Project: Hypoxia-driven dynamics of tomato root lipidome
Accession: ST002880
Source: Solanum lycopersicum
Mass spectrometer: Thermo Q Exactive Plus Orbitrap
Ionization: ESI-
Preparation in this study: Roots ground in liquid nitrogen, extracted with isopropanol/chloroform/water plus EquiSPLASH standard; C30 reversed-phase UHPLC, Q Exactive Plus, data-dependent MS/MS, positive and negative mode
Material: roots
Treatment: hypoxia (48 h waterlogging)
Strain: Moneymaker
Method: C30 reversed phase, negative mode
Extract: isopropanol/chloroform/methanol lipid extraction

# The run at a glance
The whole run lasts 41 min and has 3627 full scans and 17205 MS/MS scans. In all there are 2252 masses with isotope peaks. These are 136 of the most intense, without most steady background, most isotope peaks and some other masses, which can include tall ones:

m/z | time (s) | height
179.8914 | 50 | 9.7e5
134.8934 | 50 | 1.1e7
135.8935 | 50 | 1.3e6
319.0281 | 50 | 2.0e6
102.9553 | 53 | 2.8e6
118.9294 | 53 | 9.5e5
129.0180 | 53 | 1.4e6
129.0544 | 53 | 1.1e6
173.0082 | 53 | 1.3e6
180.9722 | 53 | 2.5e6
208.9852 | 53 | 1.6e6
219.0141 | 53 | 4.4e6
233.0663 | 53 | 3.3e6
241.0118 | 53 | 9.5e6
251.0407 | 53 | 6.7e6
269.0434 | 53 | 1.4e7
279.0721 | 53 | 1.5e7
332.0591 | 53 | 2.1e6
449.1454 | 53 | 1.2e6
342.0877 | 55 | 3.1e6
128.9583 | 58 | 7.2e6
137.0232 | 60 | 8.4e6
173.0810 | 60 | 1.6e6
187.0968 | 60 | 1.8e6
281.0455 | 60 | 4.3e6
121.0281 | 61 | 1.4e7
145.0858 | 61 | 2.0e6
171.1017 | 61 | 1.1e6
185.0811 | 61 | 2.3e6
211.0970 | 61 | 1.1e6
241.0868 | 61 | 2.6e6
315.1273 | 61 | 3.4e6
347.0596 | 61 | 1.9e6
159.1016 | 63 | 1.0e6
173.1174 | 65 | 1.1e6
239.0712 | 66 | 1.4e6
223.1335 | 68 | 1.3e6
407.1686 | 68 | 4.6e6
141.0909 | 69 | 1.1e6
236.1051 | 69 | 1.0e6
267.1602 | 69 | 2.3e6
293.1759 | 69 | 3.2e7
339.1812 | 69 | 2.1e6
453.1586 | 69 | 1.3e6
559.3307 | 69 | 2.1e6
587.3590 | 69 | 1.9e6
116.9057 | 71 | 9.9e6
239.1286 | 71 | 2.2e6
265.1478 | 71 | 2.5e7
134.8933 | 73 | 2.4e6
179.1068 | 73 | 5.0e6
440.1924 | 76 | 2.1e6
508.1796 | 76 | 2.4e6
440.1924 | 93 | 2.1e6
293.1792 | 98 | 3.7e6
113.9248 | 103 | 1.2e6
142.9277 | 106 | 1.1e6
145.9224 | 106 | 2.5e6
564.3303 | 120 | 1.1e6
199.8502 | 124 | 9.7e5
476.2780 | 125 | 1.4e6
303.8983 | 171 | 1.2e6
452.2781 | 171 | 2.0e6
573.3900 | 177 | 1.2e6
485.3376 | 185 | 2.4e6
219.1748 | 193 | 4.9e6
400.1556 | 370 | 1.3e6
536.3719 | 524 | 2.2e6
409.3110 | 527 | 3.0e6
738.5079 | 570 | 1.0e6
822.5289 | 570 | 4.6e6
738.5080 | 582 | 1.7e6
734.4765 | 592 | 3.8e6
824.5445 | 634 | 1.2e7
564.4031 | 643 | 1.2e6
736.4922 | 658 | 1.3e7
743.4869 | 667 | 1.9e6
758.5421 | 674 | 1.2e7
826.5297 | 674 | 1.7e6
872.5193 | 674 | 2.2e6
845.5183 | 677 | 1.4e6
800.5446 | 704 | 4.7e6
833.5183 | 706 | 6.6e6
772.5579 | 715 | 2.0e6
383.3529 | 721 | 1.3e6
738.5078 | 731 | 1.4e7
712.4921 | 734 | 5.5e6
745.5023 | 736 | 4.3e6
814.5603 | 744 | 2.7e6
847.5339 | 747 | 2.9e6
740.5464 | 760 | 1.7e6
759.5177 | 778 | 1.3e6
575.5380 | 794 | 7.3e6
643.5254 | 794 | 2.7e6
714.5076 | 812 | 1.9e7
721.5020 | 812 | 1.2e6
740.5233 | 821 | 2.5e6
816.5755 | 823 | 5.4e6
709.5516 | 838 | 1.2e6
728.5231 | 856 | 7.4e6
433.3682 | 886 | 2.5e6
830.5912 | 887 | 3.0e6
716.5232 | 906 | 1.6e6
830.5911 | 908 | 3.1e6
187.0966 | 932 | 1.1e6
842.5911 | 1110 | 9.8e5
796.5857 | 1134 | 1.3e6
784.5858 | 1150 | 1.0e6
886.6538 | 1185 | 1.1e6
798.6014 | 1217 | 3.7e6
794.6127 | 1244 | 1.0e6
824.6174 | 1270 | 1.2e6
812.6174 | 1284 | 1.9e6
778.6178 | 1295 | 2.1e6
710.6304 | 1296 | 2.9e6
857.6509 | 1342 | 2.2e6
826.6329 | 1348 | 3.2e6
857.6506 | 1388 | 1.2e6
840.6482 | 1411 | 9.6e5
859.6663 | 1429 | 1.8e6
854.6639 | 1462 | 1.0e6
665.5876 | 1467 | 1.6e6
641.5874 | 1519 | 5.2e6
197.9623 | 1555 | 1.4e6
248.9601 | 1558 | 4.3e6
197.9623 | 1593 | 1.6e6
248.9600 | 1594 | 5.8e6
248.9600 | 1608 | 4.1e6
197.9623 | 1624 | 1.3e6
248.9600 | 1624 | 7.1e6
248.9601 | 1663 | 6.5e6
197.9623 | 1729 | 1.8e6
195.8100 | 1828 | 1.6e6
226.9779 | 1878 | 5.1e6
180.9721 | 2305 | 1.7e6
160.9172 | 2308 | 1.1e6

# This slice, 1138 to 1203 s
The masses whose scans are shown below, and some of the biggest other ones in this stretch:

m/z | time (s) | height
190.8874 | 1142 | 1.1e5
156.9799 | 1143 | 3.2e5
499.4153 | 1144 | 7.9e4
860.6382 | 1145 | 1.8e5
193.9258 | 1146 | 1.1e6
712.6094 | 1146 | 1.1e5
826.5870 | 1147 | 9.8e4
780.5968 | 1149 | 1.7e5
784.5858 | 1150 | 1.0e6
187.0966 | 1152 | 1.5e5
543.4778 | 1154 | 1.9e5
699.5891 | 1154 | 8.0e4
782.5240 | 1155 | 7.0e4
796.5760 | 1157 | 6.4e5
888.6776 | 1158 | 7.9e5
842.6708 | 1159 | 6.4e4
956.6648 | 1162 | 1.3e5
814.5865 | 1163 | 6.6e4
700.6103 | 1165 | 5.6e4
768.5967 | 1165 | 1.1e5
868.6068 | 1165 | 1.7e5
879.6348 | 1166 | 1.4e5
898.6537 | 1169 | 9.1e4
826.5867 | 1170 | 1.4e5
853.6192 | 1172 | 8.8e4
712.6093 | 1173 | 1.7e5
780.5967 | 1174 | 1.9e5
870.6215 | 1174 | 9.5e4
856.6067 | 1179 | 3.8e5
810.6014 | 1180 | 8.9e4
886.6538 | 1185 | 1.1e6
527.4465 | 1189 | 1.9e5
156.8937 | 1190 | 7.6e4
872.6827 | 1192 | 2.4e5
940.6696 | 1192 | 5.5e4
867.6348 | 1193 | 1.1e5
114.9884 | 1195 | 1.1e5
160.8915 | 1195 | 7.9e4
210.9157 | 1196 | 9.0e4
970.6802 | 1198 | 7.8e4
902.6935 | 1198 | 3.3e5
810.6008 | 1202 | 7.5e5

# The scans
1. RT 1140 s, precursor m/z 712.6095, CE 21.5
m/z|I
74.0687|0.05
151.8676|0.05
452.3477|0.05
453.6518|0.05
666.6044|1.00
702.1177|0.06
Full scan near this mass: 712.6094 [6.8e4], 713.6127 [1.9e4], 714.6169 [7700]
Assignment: The ion is C42H82NO7-. Estimated probability 0.91. Likely class: Sphingolipids.
Peaks:
  m/z 666.6044 C41H80NO5-

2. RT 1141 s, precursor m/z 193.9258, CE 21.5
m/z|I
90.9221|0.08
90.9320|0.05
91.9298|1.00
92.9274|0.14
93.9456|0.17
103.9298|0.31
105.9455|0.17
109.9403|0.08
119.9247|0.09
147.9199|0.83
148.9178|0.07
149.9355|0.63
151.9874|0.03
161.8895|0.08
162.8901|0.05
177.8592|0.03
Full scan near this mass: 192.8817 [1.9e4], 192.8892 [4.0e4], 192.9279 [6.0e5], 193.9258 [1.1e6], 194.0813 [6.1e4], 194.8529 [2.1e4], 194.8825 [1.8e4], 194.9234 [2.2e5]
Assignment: Reads as inorganic or metal-containing ion. Estimated probability 0.80.

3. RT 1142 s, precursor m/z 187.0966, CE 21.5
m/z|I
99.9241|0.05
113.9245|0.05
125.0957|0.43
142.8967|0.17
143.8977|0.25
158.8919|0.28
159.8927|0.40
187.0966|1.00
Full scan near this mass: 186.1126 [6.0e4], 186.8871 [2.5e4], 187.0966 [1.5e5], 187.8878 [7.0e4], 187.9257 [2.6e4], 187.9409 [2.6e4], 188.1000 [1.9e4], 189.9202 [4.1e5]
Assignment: Reads as inorganic or metal-containing ion. A better scan would help confirm this. Estimated probability 0.78.

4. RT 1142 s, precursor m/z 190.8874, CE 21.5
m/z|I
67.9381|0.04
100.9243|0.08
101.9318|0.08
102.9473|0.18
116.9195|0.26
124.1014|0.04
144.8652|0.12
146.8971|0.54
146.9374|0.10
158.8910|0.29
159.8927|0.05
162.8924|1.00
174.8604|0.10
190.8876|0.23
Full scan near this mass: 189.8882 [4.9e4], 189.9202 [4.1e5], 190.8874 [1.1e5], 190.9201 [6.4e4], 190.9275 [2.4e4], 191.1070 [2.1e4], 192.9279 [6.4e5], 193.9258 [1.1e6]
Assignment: Reads as inorganic or metal-containing ion. Estimated probability 0.80. The spectrum may be mixed.

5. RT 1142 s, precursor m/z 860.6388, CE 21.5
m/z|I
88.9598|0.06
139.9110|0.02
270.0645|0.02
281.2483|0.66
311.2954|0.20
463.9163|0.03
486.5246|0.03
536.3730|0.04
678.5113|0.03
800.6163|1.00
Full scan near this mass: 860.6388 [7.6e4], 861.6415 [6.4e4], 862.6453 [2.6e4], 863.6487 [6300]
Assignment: Fragments are those of a phosphatidylcholine. Mass fits PC 18:1_20:0, C46H90NO8P, as [M+HCOO]-. Double-bond positions are not determined.
Peaks:
  m/z 800.6163 C45H87NO8P-
  m/z 311.2954 C20H39O2-
  m/z 281.2483 C18H33O2-

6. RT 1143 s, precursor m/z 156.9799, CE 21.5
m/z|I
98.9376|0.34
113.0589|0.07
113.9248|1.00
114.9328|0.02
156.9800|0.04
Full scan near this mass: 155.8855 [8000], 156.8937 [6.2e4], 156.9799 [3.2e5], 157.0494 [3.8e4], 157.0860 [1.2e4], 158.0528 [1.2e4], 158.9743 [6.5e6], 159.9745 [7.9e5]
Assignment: Reads as inorganic or metal-containing ion. Estimated probability 0.80.

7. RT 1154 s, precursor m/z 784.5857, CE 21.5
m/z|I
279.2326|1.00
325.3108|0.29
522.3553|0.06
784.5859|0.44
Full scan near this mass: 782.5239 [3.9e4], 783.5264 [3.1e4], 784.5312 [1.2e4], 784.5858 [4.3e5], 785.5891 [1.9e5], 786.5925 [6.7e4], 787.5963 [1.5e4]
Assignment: [M-H]- of PE 18:2_21:0, C44H84NO8P (rule-based lipid annotation). Double-bond positions are not determined.
Peaks:
  m/z 784.5859 precursor
  m/z 522.3553 C26H53NO7P-
  m/z 325.3108 C21H41O2-
  m/z 279.2326 C18H31O2-

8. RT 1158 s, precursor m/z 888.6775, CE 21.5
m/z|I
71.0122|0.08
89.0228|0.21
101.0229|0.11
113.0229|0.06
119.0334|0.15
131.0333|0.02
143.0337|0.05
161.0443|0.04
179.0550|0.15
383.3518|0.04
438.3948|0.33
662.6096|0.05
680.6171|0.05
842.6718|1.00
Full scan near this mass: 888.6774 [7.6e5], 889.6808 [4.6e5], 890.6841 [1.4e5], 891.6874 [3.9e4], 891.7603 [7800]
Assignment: The ion is C49H94NO12-. Estimated probability 0.99.
Peaks:
  m/z 842.6718 C48H92NO10-
  m/z 680.6171 C42H82NO5-
  m/z 662.6096 C42H80NO4-
  m/z 438.3948 C27H52NO3-
  m/z 383.3518 C24H47O3-
  m/z 179.0550 C6H11O6-

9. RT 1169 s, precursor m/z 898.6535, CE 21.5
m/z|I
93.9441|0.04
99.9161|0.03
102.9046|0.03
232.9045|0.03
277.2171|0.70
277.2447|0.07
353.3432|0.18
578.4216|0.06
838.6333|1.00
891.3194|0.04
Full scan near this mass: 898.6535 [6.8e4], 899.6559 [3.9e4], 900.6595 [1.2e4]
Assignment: The fragments point to phosphatidylcholine: PC 18:3_23:0, C49H92NO8P, [M+HCOO]-. Chain lengths come from the fragments; sn-positions and double-bond positions are open.
Peaks:
  m/z 838.6333 C48H89NO8P-
  m/z 277.2171 C18H29O2-

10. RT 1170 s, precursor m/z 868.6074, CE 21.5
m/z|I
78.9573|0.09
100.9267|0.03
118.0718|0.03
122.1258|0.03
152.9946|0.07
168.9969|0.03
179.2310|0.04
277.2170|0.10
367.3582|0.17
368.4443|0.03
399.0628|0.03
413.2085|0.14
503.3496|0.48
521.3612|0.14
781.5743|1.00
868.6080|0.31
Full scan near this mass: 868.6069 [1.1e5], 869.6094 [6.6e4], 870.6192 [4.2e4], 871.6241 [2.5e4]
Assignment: C48H87NO10P-; most likely C48H88NO10P as [M-H]-. No structure assigned. Estimated probability 1.00.
Peaks:
  m/z 868.6080 precursor
  m/z 781.5743 C45H82O8P-
  m/z 521.3612 C27H54O7P-
  m/z 503.3496 C27H52O6P-
  m/z 413.2085 C21H34O6P-
  m/z 367.3582 C24H47O2-
  m/z 277.2170 C18H29O2-

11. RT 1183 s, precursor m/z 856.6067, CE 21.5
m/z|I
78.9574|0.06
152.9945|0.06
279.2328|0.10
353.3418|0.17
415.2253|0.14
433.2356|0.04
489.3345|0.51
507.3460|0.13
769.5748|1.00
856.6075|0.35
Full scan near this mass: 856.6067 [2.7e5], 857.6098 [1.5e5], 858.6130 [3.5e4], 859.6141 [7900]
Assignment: The ion is C47H87NO10P-. Estimated probability 0.99.
Peaks:
  m/z 856.6075 precursor
  m/z 769.5748 C44H82O8P-
  m/z 507.3460 C26H52O7P-
  m/z 489.3345 C26H50O6P-
  m/z 433.2356 C21H38O7P-
  m/z 415.2253 C21H36O6P-
  m/z 353.3418 C23H45O2-
  m/z 279.2328 C18H31O2-

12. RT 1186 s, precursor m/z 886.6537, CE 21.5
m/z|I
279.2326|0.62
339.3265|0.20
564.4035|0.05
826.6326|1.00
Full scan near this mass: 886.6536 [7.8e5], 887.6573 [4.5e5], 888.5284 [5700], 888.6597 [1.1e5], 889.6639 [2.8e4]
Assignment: Fragments are those of a phosphatidylcholine. Mass fits PC 18:2_22:0, C48H92NO8P, as [M+HCOO]-. Double-bond positions are not determined.
Peaks:
  m/z 826.6326 C47H89NO8P-
  m/z 564.4035 C29H59NO7P-
  m/z 339.3265 C22H43O2-
  m/z 279.2326 C18H31O2-

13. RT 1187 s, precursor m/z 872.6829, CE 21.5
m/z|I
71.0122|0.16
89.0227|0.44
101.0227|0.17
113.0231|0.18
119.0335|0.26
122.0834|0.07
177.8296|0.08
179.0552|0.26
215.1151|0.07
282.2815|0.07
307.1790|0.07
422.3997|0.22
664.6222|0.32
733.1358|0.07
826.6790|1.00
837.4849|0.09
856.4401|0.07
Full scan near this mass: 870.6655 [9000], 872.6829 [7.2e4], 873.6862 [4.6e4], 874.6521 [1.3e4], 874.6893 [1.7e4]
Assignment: The ion is C49H94NO11-. Estimated probability 0.98.
Peaks:
  m/z 826.6790 C48H92NO9-
  m/z 664.6222 C42H82NO4-
  m/z 422.3997 C27H52NO2-
  m/z 179.0552 C6H11O6-

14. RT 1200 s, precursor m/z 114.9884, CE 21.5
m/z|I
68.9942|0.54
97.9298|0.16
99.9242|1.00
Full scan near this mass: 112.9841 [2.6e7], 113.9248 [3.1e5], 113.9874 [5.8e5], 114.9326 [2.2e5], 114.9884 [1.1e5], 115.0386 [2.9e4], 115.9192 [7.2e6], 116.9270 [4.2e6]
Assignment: Reads as inorganic or metal-containing ion. A better scan would help confirm this. Estimated probability 0.78. The spectrum may be mixed.

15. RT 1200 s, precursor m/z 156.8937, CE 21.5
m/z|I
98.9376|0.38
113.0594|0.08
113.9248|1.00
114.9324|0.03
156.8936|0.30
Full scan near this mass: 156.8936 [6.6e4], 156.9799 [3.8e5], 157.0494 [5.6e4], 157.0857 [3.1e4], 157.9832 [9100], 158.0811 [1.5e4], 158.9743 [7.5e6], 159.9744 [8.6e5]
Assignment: Reads as inorganic or metal-containing ion. Estimated probability 0.80. The spectrum may be mixed.

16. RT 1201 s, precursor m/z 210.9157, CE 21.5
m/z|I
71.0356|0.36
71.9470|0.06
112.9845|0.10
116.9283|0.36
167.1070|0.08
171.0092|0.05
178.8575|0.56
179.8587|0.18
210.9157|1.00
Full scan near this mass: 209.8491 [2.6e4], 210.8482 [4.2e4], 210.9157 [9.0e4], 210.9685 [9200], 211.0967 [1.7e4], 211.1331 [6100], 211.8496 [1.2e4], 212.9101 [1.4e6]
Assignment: Reads as inorganic or metal-containing ion. Estimated probability 0.80.

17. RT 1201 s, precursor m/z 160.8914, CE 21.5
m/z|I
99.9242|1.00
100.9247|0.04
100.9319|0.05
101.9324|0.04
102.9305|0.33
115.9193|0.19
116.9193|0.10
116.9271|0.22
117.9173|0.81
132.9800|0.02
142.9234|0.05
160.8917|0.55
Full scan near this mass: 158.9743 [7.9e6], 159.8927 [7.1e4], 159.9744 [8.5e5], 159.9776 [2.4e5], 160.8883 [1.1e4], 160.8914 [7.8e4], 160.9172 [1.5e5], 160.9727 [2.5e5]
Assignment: Reads as inorganic or metal-containing ion. Estimated probability 0.80. The spectrum may be mixed.

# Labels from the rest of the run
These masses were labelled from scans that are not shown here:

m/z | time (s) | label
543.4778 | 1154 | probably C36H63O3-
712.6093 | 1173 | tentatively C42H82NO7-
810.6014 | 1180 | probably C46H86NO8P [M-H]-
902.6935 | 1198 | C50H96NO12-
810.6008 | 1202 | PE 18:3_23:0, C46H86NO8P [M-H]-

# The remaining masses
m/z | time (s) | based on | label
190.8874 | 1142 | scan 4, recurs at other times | probably an inorganic or metal-containing ion (perhaps background, or a peak's tail)
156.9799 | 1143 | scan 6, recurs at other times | probably an inorganic or metal-containing ion (perhaps background, or a peak's tail)
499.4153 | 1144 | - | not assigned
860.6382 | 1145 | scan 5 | PC 18:1_20:0, C46H90NO8P [M+HCOO]-
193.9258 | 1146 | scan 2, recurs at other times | probably an inorganic or metal-containing ion (perhaps background, or a peak's tail)
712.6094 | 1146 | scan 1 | C42H82NO7-
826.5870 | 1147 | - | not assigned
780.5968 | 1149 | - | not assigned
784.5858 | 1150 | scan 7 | PE 18:2_21:0, C44H84NO8P [M-H]-
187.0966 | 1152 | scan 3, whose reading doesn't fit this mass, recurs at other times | not assigned (perhaps background, or a peak's tail)
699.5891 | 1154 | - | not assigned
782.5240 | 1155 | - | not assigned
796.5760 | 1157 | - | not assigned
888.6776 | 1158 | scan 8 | C49H94NO12-, which with 842.6708 and 956.6648 fits [M+HCOO]- of C48H93NO10
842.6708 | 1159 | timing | probably [M-H]- of the molecule that gives 888.6776 (C48H93NO10)
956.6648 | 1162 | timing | probably [M+HCOO+HCOONa]- of the molecule that gives 888.6776 (C48H93NO10)
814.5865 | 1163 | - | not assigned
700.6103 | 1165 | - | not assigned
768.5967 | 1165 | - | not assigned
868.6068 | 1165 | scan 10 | probably C48H88NO10P [M-H]-
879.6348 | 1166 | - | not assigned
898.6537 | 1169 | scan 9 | PC 18:3_23:0, C49H92NO8P [M+HCOO]-
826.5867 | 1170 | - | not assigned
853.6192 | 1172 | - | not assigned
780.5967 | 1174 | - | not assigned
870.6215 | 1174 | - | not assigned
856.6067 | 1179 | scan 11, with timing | probably [M+HCOO]- of the molecule that gives 810.6014 (C46H86NO8P)
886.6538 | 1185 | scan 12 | PC 18:2_22:0, C48H92NO8P [M+HCOO]-
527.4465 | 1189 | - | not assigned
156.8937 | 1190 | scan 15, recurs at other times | probably an inorganic or metal-containing ion (perhaps background, or a peak's tail)
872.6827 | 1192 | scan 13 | C49H94NO11-
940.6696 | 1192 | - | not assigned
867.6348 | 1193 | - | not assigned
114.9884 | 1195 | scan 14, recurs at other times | probably an inorganic or metal-containing ion (perhaps background, or a peak's tail)
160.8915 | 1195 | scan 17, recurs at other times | probably an inorganic or metal-containing ion (perhaps background, or a peak's tail)
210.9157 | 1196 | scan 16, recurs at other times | probably an inorganic or metal-containing ion (perhaps background, or a peak's tail)
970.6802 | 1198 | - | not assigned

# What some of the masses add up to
- At 1158 s, 3 masses probably come from one molecule, C48H93NO10: 888.6776 [M+HCOO]-, 842.6708 [M-H]- and 956.6648 [M+HCOO+HCOONa]-.
- At 1180 s, 2 masses probably come from one molecule, C46H86NO8P: 810.6014 [M-H]- and 856.6067 [M+HCOO]-.